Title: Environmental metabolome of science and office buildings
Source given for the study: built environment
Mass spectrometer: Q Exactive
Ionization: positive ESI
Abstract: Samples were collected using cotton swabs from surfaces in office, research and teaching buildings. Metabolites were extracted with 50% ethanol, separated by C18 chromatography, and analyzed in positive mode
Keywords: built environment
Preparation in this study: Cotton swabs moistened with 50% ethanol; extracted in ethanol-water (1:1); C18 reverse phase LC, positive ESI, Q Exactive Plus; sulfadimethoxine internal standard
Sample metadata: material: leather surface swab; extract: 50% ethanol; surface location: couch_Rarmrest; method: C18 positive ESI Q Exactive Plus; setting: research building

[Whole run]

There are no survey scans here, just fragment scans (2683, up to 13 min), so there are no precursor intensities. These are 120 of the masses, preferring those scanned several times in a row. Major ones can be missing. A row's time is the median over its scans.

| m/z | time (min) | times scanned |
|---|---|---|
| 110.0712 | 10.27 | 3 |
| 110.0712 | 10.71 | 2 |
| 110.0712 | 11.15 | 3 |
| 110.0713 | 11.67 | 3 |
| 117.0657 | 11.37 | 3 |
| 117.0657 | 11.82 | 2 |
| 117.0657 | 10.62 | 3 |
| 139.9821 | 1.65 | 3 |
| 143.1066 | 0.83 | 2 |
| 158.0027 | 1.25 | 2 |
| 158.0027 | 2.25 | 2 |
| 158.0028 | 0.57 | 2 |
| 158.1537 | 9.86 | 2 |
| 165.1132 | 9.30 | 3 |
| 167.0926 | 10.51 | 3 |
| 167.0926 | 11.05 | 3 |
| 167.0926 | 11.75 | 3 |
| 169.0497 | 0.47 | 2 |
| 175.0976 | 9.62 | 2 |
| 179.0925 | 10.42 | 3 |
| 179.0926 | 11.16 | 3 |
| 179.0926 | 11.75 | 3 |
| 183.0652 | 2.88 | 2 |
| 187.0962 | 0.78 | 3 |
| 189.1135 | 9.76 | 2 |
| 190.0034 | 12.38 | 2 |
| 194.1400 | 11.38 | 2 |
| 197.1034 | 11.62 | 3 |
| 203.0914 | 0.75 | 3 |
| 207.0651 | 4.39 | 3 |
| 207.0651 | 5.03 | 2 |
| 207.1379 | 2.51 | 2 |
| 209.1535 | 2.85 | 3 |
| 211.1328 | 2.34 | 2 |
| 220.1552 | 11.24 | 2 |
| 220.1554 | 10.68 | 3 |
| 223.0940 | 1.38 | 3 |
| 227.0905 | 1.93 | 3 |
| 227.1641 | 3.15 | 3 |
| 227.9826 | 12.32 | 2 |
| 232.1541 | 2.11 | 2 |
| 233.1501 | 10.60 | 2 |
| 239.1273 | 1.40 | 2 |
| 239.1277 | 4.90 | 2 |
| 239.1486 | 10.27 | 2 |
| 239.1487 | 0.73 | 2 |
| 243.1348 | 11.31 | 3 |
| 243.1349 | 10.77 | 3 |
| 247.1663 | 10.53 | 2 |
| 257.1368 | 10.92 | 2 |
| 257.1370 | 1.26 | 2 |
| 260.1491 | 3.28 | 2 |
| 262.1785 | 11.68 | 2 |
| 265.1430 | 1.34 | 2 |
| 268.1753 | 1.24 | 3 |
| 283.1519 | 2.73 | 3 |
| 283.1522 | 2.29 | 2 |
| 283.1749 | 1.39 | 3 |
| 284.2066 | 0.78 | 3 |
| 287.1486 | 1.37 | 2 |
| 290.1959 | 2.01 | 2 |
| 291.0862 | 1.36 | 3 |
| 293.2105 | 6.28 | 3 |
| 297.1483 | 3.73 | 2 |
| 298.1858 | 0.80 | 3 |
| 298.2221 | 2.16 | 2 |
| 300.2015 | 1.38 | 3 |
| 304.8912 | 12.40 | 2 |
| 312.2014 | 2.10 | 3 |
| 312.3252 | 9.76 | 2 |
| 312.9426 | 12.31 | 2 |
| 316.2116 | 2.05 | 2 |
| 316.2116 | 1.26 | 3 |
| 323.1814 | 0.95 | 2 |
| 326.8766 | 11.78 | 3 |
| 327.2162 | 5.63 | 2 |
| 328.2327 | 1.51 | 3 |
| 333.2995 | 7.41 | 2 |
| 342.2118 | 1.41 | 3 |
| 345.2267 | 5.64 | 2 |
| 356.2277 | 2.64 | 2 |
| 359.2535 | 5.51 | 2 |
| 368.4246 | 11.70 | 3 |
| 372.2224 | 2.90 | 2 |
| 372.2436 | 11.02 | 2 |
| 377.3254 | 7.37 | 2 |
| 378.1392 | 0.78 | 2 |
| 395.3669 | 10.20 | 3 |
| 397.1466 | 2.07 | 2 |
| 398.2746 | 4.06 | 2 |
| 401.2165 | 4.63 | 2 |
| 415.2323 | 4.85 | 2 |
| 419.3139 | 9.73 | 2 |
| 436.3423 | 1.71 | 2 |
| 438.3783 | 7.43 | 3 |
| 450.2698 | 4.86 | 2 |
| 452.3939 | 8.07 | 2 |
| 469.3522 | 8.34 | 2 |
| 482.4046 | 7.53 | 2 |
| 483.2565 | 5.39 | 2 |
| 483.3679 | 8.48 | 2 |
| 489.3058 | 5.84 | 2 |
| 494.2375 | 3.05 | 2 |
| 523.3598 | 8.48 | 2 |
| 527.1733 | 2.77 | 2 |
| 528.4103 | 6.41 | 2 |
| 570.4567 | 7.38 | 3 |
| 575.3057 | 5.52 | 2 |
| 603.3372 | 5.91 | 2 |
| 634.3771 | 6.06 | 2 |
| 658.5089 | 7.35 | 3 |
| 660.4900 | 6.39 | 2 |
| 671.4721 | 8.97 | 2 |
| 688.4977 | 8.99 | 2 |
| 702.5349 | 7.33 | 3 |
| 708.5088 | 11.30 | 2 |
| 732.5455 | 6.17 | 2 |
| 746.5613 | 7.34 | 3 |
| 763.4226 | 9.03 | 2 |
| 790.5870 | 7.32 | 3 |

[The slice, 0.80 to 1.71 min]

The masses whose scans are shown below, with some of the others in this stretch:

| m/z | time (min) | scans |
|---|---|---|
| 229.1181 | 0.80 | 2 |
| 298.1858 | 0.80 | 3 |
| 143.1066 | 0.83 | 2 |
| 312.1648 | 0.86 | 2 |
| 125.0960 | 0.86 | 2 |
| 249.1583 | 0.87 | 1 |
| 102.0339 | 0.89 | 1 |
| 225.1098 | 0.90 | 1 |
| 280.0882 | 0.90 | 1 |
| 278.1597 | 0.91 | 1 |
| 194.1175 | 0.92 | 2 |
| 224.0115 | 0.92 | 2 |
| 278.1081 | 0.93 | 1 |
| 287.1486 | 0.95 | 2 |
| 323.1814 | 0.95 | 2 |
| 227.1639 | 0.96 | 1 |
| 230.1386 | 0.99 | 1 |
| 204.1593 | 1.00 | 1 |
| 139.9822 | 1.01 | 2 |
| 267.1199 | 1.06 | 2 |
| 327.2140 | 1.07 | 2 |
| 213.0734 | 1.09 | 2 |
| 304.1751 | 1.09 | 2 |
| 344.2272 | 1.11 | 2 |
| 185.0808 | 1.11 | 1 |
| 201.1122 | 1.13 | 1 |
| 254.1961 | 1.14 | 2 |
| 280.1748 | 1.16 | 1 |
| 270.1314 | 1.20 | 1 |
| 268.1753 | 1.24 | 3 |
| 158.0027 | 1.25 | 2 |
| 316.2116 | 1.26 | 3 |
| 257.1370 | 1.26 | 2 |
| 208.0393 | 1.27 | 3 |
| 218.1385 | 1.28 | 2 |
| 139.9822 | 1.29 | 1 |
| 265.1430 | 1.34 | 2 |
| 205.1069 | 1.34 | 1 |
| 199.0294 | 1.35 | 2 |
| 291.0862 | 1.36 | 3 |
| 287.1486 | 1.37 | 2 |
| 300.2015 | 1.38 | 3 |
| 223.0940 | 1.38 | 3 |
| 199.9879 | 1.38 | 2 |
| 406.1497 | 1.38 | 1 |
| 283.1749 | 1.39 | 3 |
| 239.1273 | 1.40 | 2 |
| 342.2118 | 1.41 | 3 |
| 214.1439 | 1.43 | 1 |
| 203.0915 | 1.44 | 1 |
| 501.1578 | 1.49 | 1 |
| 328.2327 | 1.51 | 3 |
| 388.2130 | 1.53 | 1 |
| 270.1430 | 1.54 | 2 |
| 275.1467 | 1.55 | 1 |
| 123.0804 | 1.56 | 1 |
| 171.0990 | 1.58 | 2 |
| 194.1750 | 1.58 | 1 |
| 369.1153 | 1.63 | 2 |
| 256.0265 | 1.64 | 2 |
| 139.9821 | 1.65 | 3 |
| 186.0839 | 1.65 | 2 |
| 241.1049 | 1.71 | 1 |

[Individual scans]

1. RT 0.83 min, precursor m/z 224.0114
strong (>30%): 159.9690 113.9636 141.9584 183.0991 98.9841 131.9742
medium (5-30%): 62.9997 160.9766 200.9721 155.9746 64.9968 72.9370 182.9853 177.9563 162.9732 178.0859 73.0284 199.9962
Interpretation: Likely iron adduct ion: FeC7H10N3O2+. (p = 0.86)

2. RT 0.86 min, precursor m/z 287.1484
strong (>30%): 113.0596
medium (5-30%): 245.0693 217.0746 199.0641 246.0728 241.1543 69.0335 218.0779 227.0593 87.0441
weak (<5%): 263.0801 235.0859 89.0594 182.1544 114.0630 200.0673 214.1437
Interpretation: Likely C=C(C)C(=O)OCCOCCOCCOC(=O)C(=C)C (C14H22O6, [M+H]+). (p = 0.75).
Structure candidates for C14H22O6 [M+H]+, most likely first:
- C=C(C)C(=O)OCCOCCOCCOC(=O)C(=C)C: 75%
- none of these: 25%
Fragment ions:
- 113.0596 = C6H9O2+ (*CCOC(=O)C(=C)C)
- 87.0441 = C4H7O2+ (*OC(=O)C(=C)C)
- 69.0335 = C4H5O+ (*C(=O)C(=C)C)

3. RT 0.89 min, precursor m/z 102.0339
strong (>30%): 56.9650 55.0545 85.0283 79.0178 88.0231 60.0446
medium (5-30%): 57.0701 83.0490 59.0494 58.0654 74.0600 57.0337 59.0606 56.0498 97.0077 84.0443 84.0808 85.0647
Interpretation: No confident formula. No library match.

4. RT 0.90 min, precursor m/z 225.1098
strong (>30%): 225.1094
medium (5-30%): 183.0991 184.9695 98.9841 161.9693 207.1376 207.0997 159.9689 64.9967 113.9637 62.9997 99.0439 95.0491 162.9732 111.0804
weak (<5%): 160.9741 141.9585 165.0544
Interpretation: Best ion formula, uncertain: C10H18NaO4+. A better scan would help confirm this.

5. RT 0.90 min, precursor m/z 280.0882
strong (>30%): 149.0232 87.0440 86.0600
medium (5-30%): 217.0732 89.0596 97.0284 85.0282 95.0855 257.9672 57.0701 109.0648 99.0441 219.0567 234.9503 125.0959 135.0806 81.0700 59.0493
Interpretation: Small ions: 85.0282 C4H5O2+, 59.0493 C3H7O+, 57.0701 C4H9+. No confident formula. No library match.

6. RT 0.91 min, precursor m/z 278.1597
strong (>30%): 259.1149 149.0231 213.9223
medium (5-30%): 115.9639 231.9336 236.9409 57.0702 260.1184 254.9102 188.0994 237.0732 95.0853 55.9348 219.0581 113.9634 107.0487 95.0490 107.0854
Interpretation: Best ion formula, uncertain: C12H24NO6+.

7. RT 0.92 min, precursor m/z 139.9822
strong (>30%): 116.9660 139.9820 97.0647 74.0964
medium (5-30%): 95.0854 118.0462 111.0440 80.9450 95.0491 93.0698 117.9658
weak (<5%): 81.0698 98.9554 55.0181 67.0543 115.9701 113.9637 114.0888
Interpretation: No confident formula. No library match.

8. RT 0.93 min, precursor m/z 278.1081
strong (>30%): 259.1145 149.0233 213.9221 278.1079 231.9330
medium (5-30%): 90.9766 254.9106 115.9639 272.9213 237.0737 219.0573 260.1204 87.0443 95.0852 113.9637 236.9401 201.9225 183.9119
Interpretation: No confident formula. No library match.

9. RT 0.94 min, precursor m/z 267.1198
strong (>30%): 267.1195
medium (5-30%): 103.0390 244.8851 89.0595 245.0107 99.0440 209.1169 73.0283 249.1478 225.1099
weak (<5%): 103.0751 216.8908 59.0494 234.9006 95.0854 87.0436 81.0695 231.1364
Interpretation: C12H20NaO5+; most likely C12H20O5 as [M+Na]+. No structure assigned. A better scan would help confirm this. (p = 0.75).
Fragment ions:
- 267.1195 = C12H20NaO5+ precursor
- 225.1099 = C10H18NaO4+ (loss of C2H2O)
- 209.1169 = C12H17O3+
- 103.0751 = C5H11O2+ (loss of C7H9NaO3)
- 103.0390 = C4H7O3+ (loss of C8H13NaO2)
- 99.0440 = C5H7O2+ (loss of C7H13NaO3)
- 95.0854 = C7H11+ (loss of C5H9NaO5)
- 89.0595 = C4H9O2+ (loss of C8H11NaO3)
- 87.0436 = C4H7O2+ (loss of C8H13NaO3)
- 81.0695 = C6H9+ (loss of C6H11NaO5)
- 73.0283 = C3H5O2+ (loss of C9H15NaO3)
- 59.0494 = C3H7O+

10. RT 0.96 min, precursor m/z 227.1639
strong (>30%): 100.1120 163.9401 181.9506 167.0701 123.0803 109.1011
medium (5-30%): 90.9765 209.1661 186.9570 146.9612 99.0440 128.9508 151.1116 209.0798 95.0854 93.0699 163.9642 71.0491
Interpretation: C13H23O3+; most likely C13H22O3 as [M+H]+. No structure assigned.

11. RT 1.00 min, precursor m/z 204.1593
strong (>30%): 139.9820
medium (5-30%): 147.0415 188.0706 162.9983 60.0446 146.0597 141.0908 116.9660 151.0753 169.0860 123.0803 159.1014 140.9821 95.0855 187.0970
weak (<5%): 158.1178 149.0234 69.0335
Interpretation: Best ion formula, uncertain: C10H22NO3+. A better scan would help confirm this. Much of the strong signal is not assigned to this ion.

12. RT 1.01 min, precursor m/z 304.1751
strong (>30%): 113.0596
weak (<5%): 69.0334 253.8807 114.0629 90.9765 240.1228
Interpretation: Likely C=C(C)C(=O)OCCOCCOCCOC(=O)C(=C)C (C14H22O6, [M+NH4]+). (p = 0.75). Likely class: Carboxylic acids and derivatives.
Structure candidates for C14H22O6 [M+NH4]+, most likely first:
- C=C(C)C(=O)OCCOCCOCCOC(=O)C(=C)C: 75%
- none of these: 25%
Fragment ions:
- 113.0596 = C6H9O2+ (*CCOC(=O)C(=C)C)

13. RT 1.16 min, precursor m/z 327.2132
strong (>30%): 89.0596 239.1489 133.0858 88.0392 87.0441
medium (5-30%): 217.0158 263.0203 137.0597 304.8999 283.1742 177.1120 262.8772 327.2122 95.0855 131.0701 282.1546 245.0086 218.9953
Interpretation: C13H31N2O7+; most likely C13H27NO7 as [M+NH4]+. No structure assigned. (p = 0.77).
Fragment ions:
- 327.2122 = C13H31N2O7+ precursor
- 283.1742 = C12H27O7+ (loss of CH4N2)
- 282.1546 = C11H24NO7+ (loss of C2H7N)
- 239.1489 = C10H23O6+ (loss of C3H8N2O)
- 177.1120 = C8H17O4+ (loss of C5H14N2O3)
- 137.0597 = C8H9O2+
- 133.0858 = C6H13O3+ (loss of C7H18N2O4)
- 131.0701 = C6H11O3+
- 95.0855 = C7H11+
- 89.0596 = C4H9O2+
- 88.0392 = C3H6NO2+
- 87.0441 = C4H7O2+

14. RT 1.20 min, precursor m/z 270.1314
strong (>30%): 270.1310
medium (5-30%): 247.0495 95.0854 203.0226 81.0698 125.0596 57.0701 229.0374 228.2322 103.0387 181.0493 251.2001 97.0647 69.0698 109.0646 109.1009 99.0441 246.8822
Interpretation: Best ion formula, uncertain: C11H21NNaO5+. Another ion of the same compound would help confirm this. (p = 0.50).
Fragment ions:
- 270.1310 = C11H21NNaO5+ precursor
- 125.0596 = C7H9O2+
- 109.1009 = C8H13+ (loss of C3H8NNaO5)
- 109.0646 = C7H9O+
- 103.0387 = C4H7O3+ (loss of C7H14NNaO2)
- 99.0441 = C5H7O2+ (loss of C6H14NNaO3)
- 97.0647 = C6H9O+ (loss of C5H12NNaO4)
- 95.0854 = C7H11+ (loss of C4H10NNaO5)
- 81.0698 = C6H9+ (loss of C5H12NNaO5)
- 69.0698 = C5H9+
- 57.0701 = C4H9+

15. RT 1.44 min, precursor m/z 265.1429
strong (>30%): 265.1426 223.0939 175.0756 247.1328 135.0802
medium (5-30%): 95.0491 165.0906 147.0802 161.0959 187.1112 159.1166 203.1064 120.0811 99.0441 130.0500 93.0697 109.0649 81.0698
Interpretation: Mass differences fit H2O to 247.1328. Small ions: 159.1166 C12H15+, 135.0802 C9H11O+, 120.0811 C8H10N+, 109.0649 C7H9O+, 99.0441 C5H7O2+, 95.0491 C6H7O+, 93.0697 C7H9+, 81.0698 C6H9+. Commonly read as 120.0811 (phenylalanine immonium), though other structures fit. No confident formula. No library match.

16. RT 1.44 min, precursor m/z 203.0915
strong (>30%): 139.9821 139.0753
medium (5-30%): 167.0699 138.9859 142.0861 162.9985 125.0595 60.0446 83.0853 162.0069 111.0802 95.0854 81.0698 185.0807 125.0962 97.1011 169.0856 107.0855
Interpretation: C9H15O5+; most likely C9H14O5 as [M+H]+. No structure assigned. Much of the strong signal is not assigned to this ion.

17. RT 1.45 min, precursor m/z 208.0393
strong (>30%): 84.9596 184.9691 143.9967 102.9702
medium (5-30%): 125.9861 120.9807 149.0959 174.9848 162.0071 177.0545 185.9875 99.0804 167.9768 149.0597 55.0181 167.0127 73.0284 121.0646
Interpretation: Small ions: 73.0284 C3H5O2+, 55.0181 C3H3O+. No confident formula. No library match.

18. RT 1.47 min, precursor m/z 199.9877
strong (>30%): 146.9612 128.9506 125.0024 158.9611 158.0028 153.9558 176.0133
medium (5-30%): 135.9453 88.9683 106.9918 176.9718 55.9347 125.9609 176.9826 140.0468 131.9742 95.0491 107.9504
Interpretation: Likely iron adduct ion: FeC5H8N2O3+. (p = 0.95)

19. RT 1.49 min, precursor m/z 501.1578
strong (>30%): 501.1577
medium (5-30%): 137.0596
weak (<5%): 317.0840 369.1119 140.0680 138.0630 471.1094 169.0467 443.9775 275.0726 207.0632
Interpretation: [M+Na]+ of C20H30O13; a weak lead is Kelampayoside A, COc1cc(OC2OC(COC3OCC(O)(CO)C3O)C(O)C(O)C2O)cc(OC)c1OC or something close to it. (p = 0.66).
Structure candidates for C20H30O13 [M+Na]+, most likely first:
- Kelampayoside A, COc1cc(OC2OC(COC3OCC(O)(CO)C3O)C(O)C(O)C2O)cc(OC)c1OC: 15%
- COc1cc(OC2OC(COC3OCC(O)C(O)C3O)C(O)C(O)C2O)cc(OC)c1OC: 4%
- none of these: 81%
Fragment ions:
- 501.1577 = C20H30NaO13+ precursor
- 471.1094 = C18H24NaO13+ (loss of C2H6)
- 317.0840 = C11H18NaO9+ (loss of C9H12O4)
- 275.0726 = C9H16NaO8+
- 207.0632 = C9H12NaO4+
- 169.0467 = C6H10NaO4+
- 137.0596 = C8H9O2+

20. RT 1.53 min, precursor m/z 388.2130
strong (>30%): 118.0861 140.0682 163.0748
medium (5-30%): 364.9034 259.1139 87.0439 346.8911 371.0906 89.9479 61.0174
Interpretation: Best ion formula, uncertain: C22H30NO5+. A better scan would help confirm this. (p = 0.74).
Fragment ions:
- 163.0748 = C10H11O2+
- 118.0861 = C5H12NO2+
- 87.0439 = C4H7O2+

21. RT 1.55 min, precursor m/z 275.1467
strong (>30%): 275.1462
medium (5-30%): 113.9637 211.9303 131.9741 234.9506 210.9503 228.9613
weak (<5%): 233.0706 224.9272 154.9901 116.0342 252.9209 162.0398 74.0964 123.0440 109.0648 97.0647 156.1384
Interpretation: Best ion formula, uncertain: C11H24NaO6+. Another ion of the same compound would help confirm this.

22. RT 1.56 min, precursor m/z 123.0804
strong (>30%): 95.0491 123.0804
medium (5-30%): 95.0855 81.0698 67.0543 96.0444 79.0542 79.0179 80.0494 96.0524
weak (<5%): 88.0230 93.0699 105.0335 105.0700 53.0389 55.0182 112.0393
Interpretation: C8H11O+; most likely C8H10O as [M+H]+. No structure assigned. (p = 0.85).
Structure candidates for C8H10O [M+H]+, most likely first:
- 4-Ethylphenol, CCc1ccc(O)cc1: 6%
- 2-Phenylethanol, OCCc1ccccc1: 3%
- 2-Ethylphenol, CCc1ccccc1O: 3%
- none of these: 88%
Fragment ions:
- 123.0804 = C8H11O+ precursor
- 95.0855 = C7H11+ (loss of CO)
- 95.0491 = C6H7O+ (loss of C2H4)
- 81.0698 = C6H9+ (loss of C2H2O)
- 79.0542 = C6H7+ (loss of C2H4O)
- 79.0179 = C5H3O+ (loss of C3H8)
- 67.0543 = C5H7+ (loss of C3H4O)

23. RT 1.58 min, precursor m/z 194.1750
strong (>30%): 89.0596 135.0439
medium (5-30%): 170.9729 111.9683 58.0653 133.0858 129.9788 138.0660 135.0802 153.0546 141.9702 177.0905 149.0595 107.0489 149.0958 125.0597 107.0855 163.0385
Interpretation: No confident formula. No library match.

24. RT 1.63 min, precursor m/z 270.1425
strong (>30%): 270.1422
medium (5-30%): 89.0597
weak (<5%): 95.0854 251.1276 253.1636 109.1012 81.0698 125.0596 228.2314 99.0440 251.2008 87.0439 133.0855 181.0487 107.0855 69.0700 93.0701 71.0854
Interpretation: Small ions: 133.0855 C6H13O3+, 99.0440 C5H7O2+, 89.0597 C4H9O2+, 87.0439 C4H7O2+, 81.0698 C6H9+, 71.0854 C5H11+, 69.0700 C5H9+. Commonly read as 133.0855 (polyethylene glycol unit), 89.0597 (polyethylene glycol unit), though other structures fit. No confident formula. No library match.

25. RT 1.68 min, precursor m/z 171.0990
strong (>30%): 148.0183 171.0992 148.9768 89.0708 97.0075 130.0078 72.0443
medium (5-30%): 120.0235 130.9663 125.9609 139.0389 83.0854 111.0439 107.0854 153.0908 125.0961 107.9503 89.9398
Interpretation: Small ions: 111.0439 C6H7O2+. No confident formula. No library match.

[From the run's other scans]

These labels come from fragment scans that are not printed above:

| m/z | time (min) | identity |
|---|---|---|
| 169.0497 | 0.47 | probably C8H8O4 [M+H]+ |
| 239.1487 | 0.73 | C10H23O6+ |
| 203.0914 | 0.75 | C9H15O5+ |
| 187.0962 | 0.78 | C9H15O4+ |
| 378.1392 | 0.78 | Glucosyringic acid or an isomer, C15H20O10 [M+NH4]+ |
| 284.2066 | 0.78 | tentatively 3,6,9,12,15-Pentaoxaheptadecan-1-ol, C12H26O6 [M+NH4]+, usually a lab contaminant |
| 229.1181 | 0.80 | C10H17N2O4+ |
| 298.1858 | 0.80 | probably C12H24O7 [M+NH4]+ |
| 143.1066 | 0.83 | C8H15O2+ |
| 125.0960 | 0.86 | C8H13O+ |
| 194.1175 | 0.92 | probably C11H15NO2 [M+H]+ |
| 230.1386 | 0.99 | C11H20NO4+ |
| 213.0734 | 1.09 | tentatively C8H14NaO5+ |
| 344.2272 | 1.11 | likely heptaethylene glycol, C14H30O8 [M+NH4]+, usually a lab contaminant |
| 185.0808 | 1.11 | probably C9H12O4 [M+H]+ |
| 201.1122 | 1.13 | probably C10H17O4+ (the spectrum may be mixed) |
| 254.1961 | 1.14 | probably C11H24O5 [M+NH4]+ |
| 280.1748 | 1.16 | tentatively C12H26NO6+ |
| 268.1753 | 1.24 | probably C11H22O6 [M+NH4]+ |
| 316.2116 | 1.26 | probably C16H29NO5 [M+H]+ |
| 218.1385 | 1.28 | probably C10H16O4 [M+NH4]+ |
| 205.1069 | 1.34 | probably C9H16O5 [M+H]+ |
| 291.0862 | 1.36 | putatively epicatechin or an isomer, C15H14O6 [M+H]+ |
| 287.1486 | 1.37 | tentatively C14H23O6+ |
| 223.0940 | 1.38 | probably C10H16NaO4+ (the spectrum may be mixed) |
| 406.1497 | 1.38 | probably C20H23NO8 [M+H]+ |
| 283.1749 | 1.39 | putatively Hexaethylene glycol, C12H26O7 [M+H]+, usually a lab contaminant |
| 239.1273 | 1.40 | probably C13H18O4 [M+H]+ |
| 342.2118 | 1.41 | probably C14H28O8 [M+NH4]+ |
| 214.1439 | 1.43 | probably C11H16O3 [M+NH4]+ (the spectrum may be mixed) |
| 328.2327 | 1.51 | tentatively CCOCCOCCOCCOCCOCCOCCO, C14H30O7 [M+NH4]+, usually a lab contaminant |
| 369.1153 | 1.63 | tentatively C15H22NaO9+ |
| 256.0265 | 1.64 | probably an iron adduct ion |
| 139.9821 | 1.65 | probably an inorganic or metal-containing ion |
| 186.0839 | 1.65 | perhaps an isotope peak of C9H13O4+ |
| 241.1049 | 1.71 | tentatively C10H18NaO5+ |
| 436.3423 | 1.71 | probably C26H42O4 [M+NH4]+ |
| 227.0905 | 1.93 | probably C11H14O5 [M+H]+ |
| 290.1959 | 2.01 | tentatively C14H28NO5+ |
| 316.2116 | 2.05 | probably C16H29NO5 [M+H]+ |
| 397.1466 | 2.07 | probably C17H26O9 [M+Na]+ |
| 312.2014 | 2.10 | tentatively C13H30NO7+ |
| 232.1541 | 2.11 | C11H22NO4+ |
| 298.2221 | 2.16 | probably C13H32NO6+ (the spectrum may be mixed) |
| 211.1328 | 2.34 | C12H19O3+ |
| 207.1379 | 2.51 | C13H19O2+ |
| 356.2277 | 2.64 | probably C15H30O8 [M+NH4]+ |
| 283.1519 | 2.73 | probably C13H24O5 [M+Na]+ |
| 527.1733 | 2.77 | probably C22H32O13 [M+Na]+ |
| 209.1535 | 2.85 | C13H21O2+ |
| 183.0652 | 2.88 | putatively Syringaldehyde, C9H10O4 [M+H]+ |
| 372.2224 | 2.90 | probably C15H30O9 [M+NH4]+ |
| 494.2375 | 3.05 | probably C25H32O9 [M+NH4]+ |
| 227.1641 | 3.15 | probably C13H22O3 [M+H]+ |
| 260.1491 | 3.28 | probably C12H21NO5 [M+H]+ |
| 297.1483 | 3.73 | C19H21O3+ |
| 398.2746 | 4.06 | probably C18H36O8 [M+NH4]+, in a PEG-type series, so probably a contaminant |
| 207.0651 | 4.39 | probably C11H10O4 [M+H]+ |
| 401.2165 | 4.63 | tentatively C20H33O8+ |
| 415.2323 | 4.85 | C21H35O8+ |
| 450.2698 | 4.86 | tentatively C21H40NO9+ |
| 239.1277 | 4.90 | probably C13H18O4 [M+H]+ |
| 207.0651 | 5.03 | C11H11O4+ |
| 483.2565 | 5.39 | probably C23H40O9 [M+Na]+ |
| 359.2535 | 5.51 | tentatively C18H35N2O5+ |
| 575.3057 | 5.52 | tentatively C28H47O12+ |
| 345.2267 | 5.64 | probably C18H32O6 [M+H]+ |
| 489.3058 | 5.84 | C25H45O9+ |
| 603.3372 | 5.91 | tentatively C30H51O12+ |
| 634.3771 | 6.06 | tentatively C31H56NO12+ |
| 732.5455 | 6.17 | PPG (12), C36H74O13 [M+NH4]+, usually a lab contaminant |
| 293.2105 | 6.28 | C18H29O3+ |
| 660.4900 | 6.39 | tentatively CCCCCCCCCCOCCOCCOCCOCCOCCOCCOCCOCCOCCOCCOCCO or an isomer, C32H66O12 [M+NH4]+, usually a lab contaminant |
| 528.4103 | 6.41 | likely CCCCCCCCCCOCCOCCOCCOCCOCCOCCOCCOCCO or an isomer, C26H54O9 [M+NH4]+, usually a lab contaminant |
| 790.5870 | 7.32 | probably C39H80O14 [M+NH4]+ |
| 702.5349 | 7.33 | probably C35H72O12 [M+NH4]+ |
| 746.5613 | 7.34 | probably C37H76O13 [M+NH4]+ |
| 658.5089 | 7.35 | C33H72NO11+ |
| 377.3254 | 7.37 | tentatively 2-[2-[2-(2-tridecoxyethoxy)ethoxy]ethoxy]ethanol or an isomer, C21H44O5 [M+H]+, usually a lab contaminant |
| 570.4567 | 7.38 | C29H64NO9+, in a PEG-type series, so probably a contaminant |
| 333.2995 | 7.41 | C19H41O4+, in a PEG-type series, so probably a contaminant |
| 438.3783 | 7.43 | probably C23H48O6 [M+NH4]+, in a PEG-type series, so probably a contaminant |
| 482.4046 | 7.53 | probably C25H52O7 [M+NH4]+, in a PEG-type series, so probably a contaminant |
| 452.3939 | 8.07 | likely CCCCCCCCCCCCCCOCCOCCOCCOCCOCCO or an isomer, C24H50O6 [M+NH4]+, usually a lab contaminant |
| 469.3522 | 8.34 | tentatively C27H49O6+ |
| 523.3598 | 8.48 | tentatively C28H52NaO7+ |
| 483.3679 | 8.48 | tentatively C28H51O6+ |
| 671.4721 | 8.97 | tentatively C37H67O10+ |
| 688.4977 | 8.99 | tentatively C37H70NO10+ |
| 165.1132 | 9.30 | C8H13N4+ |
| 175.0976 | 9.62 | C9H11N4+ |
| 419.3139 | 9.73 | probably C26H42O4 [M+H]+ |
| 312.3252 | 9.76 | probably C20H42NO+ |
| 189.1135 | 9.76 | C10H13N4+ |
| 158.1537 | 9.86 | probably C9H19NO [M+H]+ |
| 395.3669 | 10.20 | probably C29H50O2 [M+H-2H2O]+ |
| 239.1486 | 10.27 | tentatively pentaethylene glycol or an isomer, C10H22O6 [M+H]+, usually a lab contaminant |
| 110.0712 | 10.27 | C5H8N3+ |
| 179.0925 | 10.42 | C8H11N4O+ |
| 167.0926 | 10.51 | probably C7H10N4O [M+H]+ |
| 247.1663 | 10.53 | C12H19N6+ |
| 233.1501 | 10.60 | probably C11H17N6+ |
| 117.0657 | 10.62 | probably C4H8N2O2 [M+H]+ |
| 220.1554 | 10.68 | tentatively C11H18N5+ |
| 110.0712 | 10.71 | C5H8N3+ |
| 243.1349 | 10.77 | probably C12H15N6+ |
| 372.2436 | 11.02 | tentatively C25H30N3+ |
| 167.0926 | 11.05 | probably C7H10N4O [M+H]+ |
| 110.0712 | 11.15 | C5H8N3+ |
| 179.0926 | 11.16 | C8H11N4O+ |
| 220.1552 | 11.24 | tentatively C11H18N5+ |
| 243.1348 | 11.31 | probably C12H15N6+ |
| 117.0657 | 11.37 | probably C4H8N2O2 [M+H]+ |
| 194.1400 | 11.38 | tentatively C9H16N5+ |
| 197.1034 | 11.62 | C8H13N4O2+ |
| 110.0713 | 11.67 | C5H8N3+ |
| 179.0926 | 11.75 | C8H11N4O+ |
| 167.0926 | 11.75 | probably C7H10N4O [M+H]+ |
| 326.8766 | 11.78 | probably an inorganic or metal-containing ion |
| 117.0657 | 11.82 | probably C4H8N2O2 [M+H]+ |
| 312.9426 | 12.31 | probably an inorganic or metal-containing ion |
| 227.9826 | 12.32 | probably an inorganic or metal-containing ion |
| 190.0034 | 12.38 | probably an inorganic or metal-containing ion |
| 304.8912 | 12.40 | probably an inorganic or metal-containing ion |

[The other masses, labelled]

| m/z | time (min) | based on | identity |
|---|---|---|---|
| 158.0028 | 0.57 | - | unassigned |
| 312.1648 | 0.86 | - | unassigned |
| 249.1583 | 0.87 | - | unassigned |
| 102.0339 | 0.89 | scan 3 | unassigned |
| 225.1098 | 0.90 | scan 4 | tentatively C10H18NaO4+ |
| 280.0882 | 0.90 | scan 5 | unassigned |
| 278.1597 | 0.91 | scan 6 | tentatively C12H24NO6+ |
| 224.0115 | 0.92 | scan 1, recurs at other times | probably an iron adduct ion (perhaps background, or a peak's tail) |
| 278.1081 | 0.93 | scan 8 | unassigned |
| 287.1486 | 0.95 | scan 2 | likely C=C(C)C(=O)OCCOCCOCCOC(=O)C(=C)C, C14H22O6 [M+H]+, usually a lab contaminant |
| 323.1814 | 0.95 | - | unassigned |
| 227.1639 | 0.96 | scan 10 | probably C13H22O3 [M+H]+ |
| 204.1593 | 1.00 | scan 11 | tentatively C10H22NO3+ (the spectrum may be mixed) |
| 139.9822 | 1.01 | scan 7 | unassigned |
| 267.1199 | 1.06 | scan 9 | probably C12H20O5 [M+Na]+ |
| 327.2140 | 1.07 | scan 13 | probably C13H27NO7 [M+NH4]+ |
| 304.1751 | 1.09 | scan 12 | likely C=C(C)C(=O)OCCOCCOCCOC(=O)C(=C)C, C14H22O6 [M+NH4]+, usually a lab contaminant |
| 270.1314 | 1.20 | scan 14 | tentatively C11H21NNaO5+ |
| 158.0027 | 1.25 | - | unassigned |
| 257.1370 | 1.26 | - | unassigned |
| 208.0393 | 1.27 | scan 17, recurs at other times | unassigned (perhaps background, or a peak's tail) |
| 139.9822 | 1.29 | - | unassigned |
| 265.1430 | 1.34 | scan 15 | unassigned |
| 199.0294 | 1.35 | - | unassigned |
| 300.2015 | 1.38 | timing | probably [M+NH4]+ of the molecule that gives 283.1749 (putatively Hexaethylene glycol), usually a lab contaminant |
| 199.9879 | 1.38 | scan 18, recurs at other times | probably an iron adduct ion (perhaps background, or a peak's tail) |
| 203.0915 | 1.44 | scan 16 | probably C9H14O5 [M+H]+ (the spectrum may be mixed) |
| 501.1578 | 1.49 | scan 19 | tentatively Kelampayoside A or an isomer, C20H30O13 [M+Na]+ |
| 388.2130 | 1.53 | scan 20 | tentatively C22H30NO5+ |
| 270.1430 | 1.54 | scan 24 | unassigned |
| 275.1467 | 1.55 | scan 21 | tentatively C11H24NaO6+ |
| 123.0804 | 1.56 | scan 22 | probably C8H10O [M+H]+ |
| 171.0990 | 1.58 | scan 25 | unassigned |
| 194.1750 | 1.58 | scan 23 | unassigned |
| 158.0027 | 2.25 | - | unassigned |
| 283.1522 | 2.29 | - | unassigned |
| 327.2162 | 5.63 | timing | probably [M+H-H2O]+ of the molecule that gives 345.2267 (C18H32O6) |
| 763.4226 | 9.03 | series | likely an ethoxylated polymer, one of a series 44.026 Da apart in neutral mass |
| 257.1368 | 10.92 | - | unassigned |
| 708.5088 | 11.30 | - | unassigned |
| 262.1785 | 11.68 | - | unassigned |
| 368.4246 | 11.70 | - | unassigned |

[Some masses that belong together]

- At 1.39 min, 2 masses probably come from one molecule, putatively Hexaethylene glycol (C12H26O7), usually a lab contaminant: 283.1749 [M+H]+ and 300.2015 [M+NH4]+.
- At 5.64 min, 2 masses probably come from one molecule, C18H32O6: 345.2267 [M+H]+ and 327.2162 [M+H-H2O]+.